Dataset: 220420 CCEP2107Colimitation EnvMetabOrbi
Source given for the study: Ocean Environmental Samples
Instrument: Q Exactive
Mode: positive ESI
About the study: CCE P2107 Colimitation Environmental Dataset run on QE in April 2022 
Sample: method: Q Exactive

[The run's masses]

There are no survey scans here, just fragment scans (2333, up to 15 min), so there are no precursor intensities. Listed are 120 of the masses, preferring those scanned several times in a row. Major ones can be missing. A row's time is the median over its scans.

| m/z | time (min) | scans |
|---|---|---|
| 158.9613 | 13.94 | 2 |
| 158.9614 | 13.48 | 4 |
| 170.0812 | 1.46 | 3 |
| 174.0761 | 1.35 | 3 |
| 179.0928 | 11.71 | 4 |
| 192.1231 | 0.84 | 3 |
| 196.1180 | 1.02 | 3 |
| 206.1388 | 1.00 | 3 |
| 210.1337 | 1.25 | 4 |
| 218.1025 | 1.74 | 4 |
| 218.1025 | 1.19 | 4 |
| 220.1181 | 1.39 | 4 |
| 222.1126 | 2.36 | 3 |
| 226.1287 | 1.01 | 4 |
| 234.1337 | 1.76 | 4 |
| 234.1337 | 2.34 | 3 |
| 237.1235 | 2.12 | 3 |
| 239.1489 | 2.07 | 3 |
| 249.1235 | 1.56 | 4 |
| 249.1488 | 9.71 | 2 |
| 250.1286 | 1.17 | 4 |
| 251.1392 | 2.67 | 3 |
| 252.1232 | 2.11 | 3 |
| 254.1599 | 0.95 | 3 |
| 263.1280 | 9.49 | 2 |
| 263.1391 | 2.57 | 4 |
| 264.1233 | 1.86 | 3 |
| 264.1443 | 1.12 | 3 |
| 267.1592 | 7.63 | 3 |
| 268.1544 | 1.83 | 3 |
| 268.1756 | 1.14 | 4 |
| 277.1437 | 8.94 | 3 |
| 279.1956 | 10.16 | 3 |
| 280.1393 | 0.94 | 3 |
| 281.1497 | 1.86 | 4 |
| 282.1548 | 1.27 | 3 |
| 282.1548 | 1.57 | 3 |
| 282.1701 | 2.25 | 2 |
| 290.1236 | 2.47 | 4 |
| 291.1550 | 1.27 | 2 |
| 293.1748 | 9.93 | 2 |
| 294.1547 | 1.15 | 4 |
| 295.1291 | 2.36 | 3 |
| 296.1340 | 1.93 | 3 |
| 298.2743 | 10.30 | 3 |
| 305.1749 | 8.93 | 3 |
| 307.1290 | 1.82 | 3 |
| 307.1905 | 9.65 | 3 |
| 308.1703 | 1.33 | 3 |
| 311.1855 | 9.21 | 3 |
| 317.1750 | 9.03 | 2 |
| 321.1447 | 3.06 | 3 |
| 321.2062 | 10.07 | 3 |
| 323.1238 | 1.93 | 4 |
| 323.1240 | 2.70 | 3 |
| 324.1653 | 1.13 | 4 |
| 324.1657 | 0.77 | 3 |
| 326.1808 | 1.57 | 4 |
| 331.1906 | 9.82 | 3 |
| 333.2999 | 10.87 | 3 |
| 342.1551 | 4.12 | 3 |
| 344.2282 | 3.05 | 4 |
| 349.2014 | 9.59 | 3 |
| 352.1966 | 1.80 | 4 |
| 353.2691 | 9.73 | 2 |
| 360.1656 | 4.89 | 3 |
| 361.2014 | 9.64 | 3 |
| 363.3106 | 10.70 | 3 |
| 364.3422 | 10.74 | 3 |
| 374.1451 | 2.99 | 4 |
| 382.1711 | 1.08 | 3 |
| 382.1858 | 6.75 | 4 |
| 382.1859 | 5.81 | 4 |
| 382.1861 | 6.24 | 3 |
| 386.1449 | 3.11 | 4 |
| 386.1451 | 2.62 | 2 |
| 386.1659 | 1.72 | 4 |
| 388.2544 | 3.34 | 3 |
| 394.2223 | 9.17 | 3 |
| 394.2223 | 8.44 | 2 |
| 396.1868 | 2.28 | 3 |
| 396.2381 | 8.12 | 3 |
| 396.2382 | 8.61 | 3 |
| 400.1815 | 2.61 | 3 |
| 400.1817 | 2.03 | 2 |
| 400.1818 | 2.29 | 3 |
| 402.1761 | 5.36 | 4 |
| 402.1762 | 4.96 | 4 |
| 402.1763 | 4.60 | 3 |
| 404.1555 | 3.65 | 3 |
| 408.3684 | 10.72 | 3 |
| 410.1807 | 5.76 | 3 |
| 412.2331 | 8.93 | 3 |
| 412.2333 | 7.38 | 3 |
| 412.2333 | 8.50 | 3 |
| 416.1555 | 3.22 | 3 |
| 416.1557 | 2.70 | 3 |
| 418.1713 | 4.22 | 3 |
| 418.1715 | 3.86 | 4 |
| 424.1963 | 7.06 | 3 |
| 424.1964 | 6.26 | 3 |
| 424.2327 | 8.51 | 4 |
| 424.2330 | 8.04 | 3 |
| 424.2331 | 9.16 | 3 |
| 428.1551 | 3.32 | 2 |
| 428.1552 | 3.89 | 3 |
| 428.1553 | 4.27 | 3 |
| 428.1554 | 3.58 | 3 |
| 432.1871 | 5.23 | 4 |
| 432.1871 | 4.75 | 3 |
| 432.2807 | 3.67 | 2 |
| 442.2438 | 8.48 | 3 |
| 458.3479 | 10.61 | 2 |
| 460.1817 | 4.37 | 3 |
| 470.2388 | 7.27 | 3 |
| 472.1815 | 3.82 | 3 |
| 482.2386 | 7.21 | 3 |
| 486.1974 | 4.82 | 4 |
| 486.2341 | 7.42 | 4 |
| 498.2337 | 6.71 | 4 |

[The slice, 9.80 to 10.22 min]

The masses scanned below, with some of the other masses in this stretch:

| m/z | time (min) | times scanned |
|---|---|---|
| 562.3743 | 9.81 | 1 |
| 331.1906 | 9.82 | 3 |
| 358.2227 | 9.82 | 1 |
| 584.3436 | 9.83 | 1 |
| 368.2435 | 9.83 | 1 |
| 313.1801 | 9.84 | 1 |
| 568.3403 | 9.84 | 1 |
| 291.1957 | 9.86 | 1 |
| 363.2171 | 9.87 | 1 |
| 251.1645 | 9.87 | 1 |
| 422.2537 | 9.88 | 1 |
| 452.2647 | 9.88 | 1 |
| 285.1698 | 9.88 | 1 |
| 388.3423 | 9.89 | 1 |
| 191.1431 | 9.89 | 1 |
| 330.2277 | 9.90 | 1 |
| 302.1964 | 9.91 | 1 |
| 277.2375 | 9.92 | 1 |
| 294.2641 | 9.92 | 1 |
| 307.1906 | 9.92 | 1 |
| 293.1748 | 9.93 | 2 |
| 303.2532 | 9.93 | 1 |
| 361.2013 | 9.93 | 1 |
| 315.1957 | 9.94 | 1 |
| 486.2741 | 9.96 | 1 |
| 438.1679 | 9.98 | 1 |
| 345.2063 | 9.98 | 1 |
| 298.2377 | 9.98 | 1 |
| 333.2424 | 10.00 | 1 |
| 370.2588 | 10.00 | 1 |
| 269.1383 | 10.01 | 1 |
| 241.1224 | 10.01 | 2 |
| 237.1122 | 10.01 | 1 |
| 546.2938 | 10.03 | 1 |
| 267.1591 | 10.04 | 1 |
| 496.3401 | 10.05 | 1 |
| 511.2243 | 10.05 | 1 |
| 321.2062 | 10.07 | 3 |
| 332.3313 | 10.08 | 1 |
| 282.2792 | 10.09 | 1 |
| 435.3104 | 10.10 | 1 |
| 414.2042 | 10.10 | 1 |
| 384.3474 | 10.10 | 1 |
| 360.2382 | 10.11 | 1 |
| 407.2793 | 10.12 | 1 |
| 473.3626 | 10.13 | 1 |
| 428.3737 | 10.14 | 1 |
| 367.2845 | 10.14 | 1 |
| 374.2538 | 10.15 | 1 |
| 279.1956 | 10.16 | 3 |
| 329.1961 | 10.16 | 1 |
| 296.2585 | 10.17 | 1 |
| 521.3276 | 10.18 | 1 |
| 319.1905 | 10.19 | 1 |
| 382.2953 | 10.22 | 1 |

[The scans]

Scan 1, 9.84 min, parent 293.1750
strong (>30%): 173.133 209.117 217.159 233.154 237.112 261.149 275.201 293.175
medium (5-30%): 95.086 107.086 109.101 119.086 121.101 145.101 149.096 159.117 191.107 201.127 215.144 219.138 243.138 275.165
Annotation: Composition C17H25O4+; not identified further.
Peak assignments:
95.086 C7H11+
107.086 C8H11+
109.101 C8H13+
119.086 C9H11+
121.101 C9H13+
145.101 C11H13+
149.096 C10H13O+
159.117 C12H15+
173.133 C13H17+
191.107 C12H15O2+
201.127 C14H17O+ loss of C3H8O3
209.117 C12H17O3+ loss of C5H8O
215.144 C15H19O+ loss of C2H6O3
217.159 C15H21O+ loss of C2H4O3
219.138 C14H19O2+ loss of C3H6O2
233.154 C15H21O2+ loss of C2H4O2
237.112 C13H17O4+ loss of C4H8
243.138 C16H19O2+
261.149 C16H21O3+ loss of CH4O
275.165 C17H23O3+ loss of H2O
293.175 C17H25O4+ (precursor)

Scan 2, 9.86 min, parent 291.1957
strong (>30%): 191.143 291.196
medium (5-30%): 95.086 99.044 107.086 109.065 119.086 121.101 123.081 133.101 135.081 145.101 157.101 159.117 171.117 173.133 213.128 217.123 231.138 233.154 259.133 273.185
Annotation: Composition C18H27O3+; not identified further.
Peak assignments:
95.086 C7H11+
99.044 C5H7O2+
107.086 C8H11+
109.065 C7H9O+
119.086 C9H11+
121.101 C9H13+
123.081 C8H11O+
133.101 C10H13+
135.081 C9H11O+
145.101 C11H13+
157.101 C12H13+
159.117 C12H15+
171.117 C13H15+
173.133 C13H17+
191.143 C13H19O+
213.128 C15H17O+
217.123 C14H17O2+ loss of C4H10O
231.138 C15H19O2+ loss of C3H8O
233.154 C15H21O2+ loss of C3H6O
273.185 C18H25O2+ loss of H2O
291.196 C18H27O3+ (precursor)

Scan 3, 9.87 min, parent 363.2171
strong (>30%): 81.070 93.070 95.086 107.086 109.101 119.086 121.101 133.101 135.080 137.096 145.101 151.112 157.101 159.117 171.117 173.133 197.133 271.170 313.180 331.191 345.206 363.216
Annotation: C21H31O5+; most likely C21H30O5 as [M+H]+. No structure assigned.
Peak assignments:
81.070 C6H9+
93.070 C7H9+
95.086 C7H11+
107.086 C8H11+
109.101 C8H13+
119.086 C9H11+
121.101 C9H13+
133.101 C10H13+
135.080 C9H11O+
137.096 C9H13O+
145.101 C11H13+
151.112 C10H15O+
157.101 C12H13+
159.117 C12H15+
171.117 C13H15+
173.133 C13H17+
197.133 C15H17+
271.170 C18H23O2+ loss of C3H8O3
313.180 C20H25O3+
331.191 C20H27O4+ loss of CH4O
345.206 C21H29O4+ loss of H2O
363.216 C21H31O5+ (precursor)
Candidates for C21H30O5 [M+H]+, with the chance of each:
ludongnin G, COC1OCC2(C)CCCC3(COC(=O)C45CC(CCC43)C(C)C5=O)C12: 41%
COC1CC2C3(C)CCC(OC3=O)C2(C)C23CCC(C(C)C)(C=C12)OO3: 7%
COC1OCC2C1(C)CCCC21COC(=O)C23CC(CCC21)C(C)C3=O: 6%
C=C1C2CCC3C(C2)(C(=O)OC2CCC(C)(C)C4C(OC)OCC243)C1O: 4%
something else: 42%

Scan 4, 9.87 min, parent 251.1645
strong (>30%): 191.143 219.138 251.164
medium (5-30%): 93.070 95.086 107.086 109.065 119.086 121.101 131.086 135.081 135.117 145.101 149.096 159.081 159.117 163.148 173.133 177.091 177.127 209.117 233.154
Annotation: C15H23O3+; most likely C15H22O3 as [M+H]+. No structure assigned.
Peak assignments:
93.070 C7H9+
95.086 C7H11+
107.086 C8H11+
109.065 C7H9O+
119.086 C9H11+
121.101 C9H13+
131.086 C10H11+
135.081 C9H11O+
135.117 C10H15+
145.101 C11H13+
149.096 C10H13O+
159.117 C12H15+ loss of C3H8O3
163.148 C12H19+ loss of C3H4O3
173.133 C13H17+ loss of C2H6O3
177.091 C11H13O2+ loss of C4H10O
177.127 C12H17O+ loss of C3H6O2
191.143 C13H19O+ loss of C2H4O2
209.117 C12H17O3+ loss of C3H6
219.138 C14H19O2+ loss of CH4O
233.154 C15H21O2+ loss of H2O
251.164 C15H23O3+ (precursor)

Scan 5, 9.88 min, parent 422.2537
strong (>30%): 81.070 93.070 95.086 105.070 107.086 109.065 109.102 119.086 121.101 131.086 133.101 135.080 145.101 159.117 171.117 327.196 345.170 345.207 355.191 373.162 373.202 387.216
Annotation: C23H36NO6+; most likely C23H32O6 as [M+NH4]+. No structure assigned.
Peak assignments:
81.070 C6H9+
93.070 C7H9+
95.086 C7H11+
105.070 C8H9+
107.086 C8H11+
109.065 C7H9O+
109.102 C8H13+
119.086 C9H11+
121.101 C9H13+
131.086 C10H11+
133.101 C10H13+
135.080 C9H11O+
145.101 C11H13+
159.117 C12H15+
171.117 C13H15+
327.196 C21H27O3+
345.170 C20H25O5+
345.207 C21H29O4+ loss of C2H7NO2
355.191 C22H27O4+
373.202 C22H29O5+
387.216 C23H31O5+ loss of H2O + NH3

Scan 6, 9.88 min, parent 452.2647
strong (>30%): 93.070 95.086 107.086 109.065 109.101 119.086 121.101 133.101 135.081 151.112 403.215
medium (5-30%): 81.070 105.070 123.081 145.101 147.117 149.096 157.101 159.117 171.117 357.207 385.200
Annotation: C24H38NO7+; most likely C24H34O7 as [M+NH4]+. No structure assigned.
Peak assignments:
81.070 C6H9+
93.070 C7H9+
95.086 C7H11+
105.070 C8H9+
107.086 C8H11+
109.065 C7H9O+
109.101 C8H13+
119.086 C9H11+
121.101 C9H13+
123.081 C8H11O+
133.101 C10H13+
135.081 C9H11O+
145.101 C11H13+
147.117 C11H15+
149.096 C10H13O+
151.112 C10H15O+
157.101 C12H13+
159.117 C12H15+
171.117 C13H15+
357.207 C22H29O4+
385.200 C23H29O5+

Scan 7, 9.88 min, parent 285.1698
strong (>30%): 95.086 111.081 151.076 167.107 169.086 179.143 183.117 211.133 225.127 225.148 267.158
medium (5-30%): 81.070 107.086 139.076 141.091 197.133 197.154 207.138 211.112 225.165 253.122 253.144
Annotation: Composition C15H25O5+; not identified further.
Peak assignments:
81.070 C6H9+
95.086 C7H11+
107.086 C8H11+
111.081 C7H11O+
139.076 C8H11O2+
141.091 C8H13O2+
151.076 C9H11O2+
167.107 C10H15O2+
169.086 C9H13O3+
179.143 C12H19O+
183.117 C14H15+
197.154 C12H21O2+ loss of C3H4O3
207.138 C13H19O2+ loss of C2H6O3
211.133 C12H19O3+ loss of C3H6O2
225.148 C13H21O3+ loss of C2H4O2
253.144 C14H21O4+ loss of CH4O

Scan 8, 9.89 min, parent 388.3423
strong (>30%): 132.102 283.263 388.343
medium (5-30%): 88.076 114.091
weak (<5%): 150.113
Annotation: Composition C22H46NO4+; not identified further.
Peak assignments:
88.076 C4H10NO+
114.091 C6H12NO+
132.102 C6H14NO2+
150.113 C6H16NO3+
283.263 C18H35O2+
388.343 C22H46NO4+ (precursor)

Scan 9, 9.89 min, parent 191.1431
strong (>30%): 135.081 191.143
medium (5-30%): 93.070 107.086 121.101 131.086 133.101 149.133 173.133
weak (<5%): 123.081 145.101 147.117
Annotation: Composition C13H19O+; not identified further.
Peak assignments:
93.070 C7H9+ loss of C6H10O
107.086 C8H11+ loss of C5H8O
121.101 C9H13+ loss of C4H6O
123.081 C8H11O+ loss of C5H8
131.086 C10H11+ loss of C3H8O
133.101 C10H13+ loss of C3H6O
135.081 C9H11O+ loss of C4H8
145.101 C11H13+ loss of C2H6O
147.117 C11H15+ loss of C2H4O
149.133 C11H17+ loss of C2H2O
173.133 C13H17+ loss of H2O
191.143 C13H19O+ (precursor)

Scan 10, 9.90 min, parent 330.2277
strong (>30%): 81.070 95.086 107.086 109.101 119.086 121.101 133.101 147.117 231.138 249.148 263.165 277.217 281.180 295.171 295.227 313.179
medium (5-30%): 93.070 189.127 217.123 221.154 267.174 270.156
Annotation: C17H32NO5+; most likely C17H28O5 as [M+NH4]+. No structure assigned. A better scan would help confirm this.
Peak assignments:
81.070 C6H9+
93.070 C7H9+
95.086 C7H11+
107.086 C8H11+
109.101 C8H13+
119.086 C9H11+
121.101 C9H13+
133.101 C10H13+
147.117 C11H15+
217.123 C14H17O2+
221.154 C14H21O2+
231.138 C15H19O2+
263.165 C16H23O3+

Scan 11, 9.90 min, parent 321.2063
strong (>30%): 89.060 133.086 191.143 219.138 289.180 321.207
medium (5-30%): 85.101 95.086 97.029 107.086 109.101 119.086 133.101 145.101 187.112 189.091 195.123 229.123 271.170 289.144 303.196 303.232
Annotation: C19H29O4+; most likely C19H28O4 as [M+H]+. No structure assigned.
Peak assignments:
85.101 C6H13+
95.086 C7H11+
97.029 C5H5O2+
107.086 C8H11+
109.101 C8H13+
119.086 C9H11+
133.101 C10H13+
145.101 C11H13+
187.112 C13H15O+
189.091 C12H13O2+
191.143 C13H19O+
219.138 C14H19O2+
271.170 C18H23O2+
289.180 C18H25O3+ loss of CH4O
303.196 C19H27O3+ loss of H2O
321.207 C19H29O4+ (precursor)

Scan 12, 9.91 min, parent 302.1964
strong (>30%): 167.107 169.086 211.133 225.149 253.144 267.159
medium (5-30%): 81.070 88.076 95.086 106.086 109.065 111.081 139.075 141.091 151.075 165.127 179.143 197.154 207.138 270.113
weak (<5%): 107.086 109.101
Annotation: Composition C15H28NO5+; not identified further.
Peak assignments:
81.070 C6H9+
95.086 C7H11+
107.086 C8H11+
109.065 C7H9O+
109.101 C8H13+
111.081 C7H11O+
139.075 C8H11O2+
141.091 C8H13O2+
151.075 C9H11O2+
165.127 C11H17O+
167.107 C10H15O2+
169.086 C9H13O3+
179.143 C12H19O+
197.154 C12H21O2+
207.138 C13H19O2+
211.133 C12H19O3+ loss of C3H9NO2
225.149 C13H21O3+ loss of C2H7NO2
253.144 C14H21O4+
267.159 C15H23O4+ loss of H2O + NH3

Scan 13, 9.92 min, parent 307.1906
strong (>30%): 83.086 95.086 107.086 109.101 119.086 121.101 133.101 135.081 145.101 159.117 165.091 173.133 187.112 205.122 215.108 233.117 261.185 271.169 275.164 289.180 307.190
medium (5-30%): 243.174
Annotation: Composition C18H27O4+; not identified further.
Peak assignments:
83.086 C6H11+
95.086 C7H11+
107.086 C8H11+
109.101 C8H13+
119.086 C9H11+
121.101 C9H13+
133.101 C10H13+
135.081 C9H11O+
145.101 C11H13+
159.117 C12H15+
165.091 C10H13O2+
173.133 C13H17+
187.112 C13H15O+
205.122 C13H17O2+
233.117 C14H17O3+ loss of C4H10O
243.174 C17H23O+ loss of CH2O2 + H2O
261.185 C17H25O2+ loss of CH2O2
271.169 C18H23O2+ loss of 2 H2O
275.164 C17H23O3+ loss of CH4O
289.180 C18H25O3+ loss of H2O
307.190 C18H27O4+ (precursor)

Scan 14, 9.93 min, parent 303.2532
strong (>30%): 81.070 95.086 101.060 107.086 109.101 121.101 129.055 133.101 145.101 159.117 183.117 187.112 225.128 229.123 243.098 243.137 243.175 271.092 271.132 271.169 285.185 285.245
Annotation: Composition C17H35O4+; not identified further. A better scan would help confirm this.

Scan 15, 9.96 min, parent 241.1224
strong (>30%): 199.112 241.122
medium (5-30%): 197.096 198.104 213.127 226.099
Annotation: Composition C16H17O2+; not identified further.
Peak assignments:
197.096 C14H13O+ loss of C2H4O
198.104 C14H14O+•
199.112 C14H15O+ loss of C2H2O
213.127 C15H17O+ loss of CO
241.122 C16H17O2+ (precursor)

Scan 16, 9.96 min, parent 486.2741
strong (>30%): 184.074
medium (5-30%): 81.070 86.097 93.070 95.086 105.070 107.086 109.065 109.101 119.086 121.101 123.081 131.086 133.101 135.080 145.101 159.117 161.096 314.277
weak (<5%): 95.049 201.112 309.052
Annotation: Small ions: 159.117 C12H15+, 145.101 C11H13+, 135.080 C9H11O+, 133.101 C10H13+, 131.086 C10H11+, 123.081 C8H11O+, 121.101 C9H13+, 119.086 C9H11+, 109.101 C8H13+, 109.065 C7H9O+, 107.086 C8H11+, 105.070 C8H9+, 95.086 C7H11+, 93.070 C7H9+, 86.097 C5H12N+, 81.070 C6H9+.

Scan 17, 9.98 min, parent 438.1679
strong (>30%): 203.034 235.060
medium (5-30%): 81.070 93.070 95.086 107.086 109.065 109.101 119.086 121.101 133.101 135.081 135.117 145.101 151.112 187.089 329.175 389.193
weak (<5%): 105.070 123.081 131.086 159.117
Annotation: Small ions: 151.112 C10H15O+, 145.101 C11H13+, 135.117 C10H15+, 135.081 C9H11O+, 133.101 C10H13+, 121.101 C9H13+, 119.086 C9H11+, 109.101 C8H13+, 109.065 C7H9O+, 107.086 C8H11+, 95.086 C7H11+, 93.070 C7H9+, 81.070 C6H9+. Formula candidates: C21H29NO7P+ 0.32.

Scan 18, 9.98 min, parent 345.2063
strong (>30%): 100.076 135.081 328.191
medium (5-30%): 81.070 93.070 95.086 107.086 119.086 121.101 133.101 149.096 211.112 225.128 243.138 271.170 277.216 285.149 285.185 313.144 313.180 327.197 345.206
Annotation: Composition C21H29O4+; not identified further.
Peak assignments:
81.070 C6H9+
93.070 C7H9+
95.086 C7H11+
107.086 C8H11+
119.086 C9H11+
121.101 C9H13+
133.101 C10H13+
135.081 C9H11O+
149.096 C10H13O+
211.112 C15H15O+
225.128 C16H17O+
243.138 C16H19O2+
271.170 C18H23O2+ loss of C3H6O2
285.149 C18H21O3+ loss of C3H8O
285.185 C19H25O2+ loss of C2H4O2
313.180 C20H25O3+ loss of CH4O
327.197 C21H27O3+ loss of H2O
345.206 C21H29O4+ (precursor)

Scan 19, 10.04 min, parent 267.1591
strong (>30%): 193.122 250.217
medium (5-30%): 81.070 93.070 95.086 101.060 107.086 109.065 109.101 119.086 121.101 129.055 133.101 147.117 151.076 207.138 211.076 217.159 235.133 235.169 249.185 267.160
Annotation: Composition C15H23O4+; not identified further.
Peak assignments:
81.070 C6H9+
93.070 C7H9+
95.086 C7H11+
101.060 C5H9O2+
107.086 C8H11+
109.065 C7H9O+
109.101 C8H13+
119.086 C9H11+
121.101 C9H13+
129.055 C6H9O3+
133.101 C10H13+
147.117 C11H15+
151.076 C9H11O2+
193.122 C12H17O2+ loss of C3H6O2
207.138 C13H19O2+ loss of C2H4O2
235.133 C14H19O3+ loss of CH4O
267.160 C15H23O4+ (precursor)

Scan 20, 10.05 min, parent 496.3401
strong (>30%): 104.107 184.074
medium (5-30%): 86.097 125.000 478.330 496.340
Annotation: lysophosphatidylcholine; LPC 16:0; C24H50NO7P; [M+H]+. The spectrum gives chain length, not branching or attachment site.
Peak assignments:
86.097 C5H12N+
104.107 C5H14NO+
125.000 C2H6O4P+
184.074 C5H15NO4P+
478.330 C24H49NO6P+ loss of H2O
496.340 C24H51NO7P+ (precursor)

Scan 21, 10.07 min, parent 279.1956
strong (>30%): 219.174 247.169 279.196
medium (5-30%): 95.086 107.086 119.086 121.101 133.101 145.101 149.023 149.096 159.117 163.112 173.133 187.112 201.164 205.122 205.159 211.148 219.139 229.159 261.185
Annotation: Composition C17H27O3+; not identified further.
Peak assignments:
95.086 C7H11+
107.086 C8H11+
119.086 C9H11+
121.101 C9H13+
133.101 C10H13+
145.101 C11H13+
149.096 C10H13O+
159.117 C12H15+
163.112 C11H15O+
173.133 C13H17+
201.164 C15H21+ loss of C2H6O3
205.122 C13H17O2+ loss of C4H10O
205.159 C14H21O+ loss of C3H6O2
211.148 C16H19+
219.174 C15H23O+ loss of C2H4O2
229.159 C16H21O+
247.169 C16H23O2+ loss of CH4O
261.185 C17H25O2+ loss of H2O
279.196 C17H27O3+ (precursor)

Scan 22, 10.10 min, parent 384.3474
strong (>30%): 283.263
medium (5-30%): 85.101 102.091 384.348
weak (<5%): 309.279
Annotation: Best ion formula, uncertain: C23H46NO3+.
Peak assignments:
85.101 C6H13+
102.091 C5H12NO+
283.263 C18H35O2+
309.279 C20H37O2+ loss of C3H9NO
384.348 C23H46NO3+ (precursor)
Candidates for C23H45NO3 [M+H]+, with the chance of each:
2-[2-hydroxyethyl(methyl)amino]ethyl (Z)-octadec-9-enoate, CCCCCCCCC=CCCCCCCCC(=O)OCCN(C)CCO: 10%
Serinolamide A, CCCCCCCCCCCCCC=CCCC(=O)N(C)C(CO)COC: 3%
something else: 87%

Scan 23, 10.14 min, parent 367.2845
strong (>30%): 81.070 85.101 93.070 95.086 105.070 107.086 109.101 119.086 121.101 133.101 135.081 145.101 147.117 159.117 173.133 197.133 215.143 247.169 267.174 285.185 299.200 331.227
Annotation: C22H39O4+; most likely C22H38O4 as [M+H]+. No structure assigned.
Peak assignments:
81.070 C6H9+
85.101 C6H13+
93.070 C7H9+
95.086 C7H11+
105.070 C8H9+
107.086 C8H11+
109.101 C8H13+
119.086 C9H11+
121.101 C9H13+
133.101 C10H13+
135.081 C9H11O+
145.101 C11H13+
147.117 C11H15+
159.117 C12H15+
173.133 C13H17+
197.133 C15H17+

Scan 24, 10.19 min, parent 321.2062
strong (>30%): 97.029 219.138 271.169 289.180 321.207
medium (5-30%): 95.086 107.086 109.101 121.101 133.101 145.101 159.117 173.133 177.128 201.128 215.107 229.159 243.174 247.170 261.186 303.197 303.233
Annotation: Composition C19H29O4+; not identified further.
Peak assignments:
95.086 C7H11+
97.029 C5H5O2+
107.086 C8H11+
109.101 C8H13+
121.101 C9H13+
133.101 C10H13+
145.101 C11H13+
159.117 C12H15+
173.133 C13H17+
177.128 C12H17O+
201.128 C14H17O+
219.138 C14H19O2+
229.159 C16H21O+ loss of C3H8O3
243.174 C17H23O+ loss of C2H6O3
247.170 C16H23O2+ loss of C3H6O2
261.186 C17H25O2+ loss of C2H4O2
271.169 C18H23O2+
289.180 C18H25O3+ loss of CH4O
303.197 C19H27O3+ loss of H2O
321.207 C19H29O4+ (precursor)

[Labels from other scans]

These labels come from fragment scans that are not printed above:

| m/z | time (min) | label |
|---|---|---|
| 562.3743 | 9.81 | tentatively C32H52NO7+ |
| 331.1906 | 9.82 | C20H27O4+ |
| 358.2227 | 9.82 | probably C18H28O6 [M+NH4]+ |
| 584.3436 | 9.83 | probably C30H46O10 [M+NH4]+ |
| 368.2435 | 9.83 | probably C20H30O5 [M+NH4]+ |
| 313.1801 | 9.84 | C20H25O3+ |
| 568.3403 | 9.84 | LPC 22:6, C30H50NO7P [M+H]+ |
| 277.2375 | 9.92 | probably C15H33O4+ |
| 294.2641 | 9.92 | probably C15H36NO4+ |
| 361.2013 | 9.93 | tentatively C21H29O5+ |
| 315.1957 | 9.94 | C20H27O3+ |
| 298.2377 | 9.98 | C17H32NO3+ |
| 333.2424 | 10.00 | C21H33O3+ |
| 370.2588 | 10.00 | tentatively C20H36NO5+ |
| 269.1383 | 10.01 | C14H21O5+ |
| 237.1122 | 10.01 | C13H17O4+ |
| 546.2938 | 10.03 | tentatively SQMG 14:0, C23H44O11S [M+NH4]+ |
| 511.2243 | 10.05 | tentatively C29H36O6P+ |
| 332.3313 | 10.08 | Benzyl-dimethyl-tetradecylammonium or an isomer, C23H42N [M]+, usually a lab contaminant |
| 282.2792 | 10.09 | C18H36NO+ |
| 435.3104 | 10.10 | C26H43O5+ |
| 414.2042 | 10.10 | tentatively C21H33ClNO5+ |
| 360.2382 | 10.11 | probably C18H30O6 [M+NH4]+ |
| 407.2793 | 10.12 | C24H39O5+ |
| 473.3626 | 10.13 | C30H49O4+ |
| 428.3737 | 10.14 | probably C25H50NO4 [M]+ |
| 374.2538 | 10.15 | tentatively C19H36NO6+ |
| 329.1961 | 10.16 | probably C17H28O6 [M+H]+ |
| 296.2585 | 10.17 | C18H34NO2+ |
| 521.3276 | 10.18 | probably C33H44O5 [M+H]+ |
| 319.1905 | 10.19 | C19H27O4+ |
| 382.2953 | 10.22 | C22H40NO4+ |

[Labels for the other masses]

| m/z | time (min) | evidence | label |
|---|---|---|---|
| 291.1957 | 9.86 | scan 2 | C18H27O3+ |
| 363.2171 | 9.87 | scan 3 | probably C21H30O5 [M+H]+ |
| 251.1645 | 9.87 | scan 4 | probably C15H22O3 [M+H]+ |
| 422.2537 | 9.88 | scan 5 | probably C23H32O6 [M+NH4]+ |
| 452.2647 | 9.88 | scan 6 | probably C24H34O7 [M+NH4]+ |
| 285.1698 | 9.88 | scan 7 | C15H25O5+ |
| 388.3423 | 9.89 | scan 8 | C22H46NO4+ |
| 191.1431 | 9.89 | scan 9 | C13H19O+ |
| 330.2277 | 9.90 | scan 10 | probably C17H28O5 [M+NH4]+ |
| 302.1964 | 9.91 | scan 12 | C15H28NO5+ |
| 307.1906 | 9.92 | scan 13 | C18H27O4+ |
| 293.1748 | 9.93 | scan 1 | C17H25O4+ |
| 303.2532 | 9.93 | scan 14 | probably C17H35O4+ |
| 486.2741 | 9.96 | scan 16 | unknown |
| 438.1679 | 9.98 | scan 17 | unknown |
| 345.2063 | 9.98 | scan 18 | C21H29O4+ |
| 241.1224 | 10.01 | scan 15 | C16H17O2+ |
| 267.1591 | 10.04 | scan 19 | C15H23O4+ |
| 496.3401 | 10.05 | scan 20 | LPC 16:0, C24H50NO7P [M+H]+ |
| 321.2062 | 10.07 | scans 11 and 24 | probably C19H28O4 [M+H]+ |
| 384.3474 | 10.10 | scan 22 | tentatively C23H46NO3+ |
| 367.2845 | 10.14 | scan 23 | probably C22H38O4 [M+H]+ |
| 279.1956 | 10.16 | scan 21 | C17H27O3+ |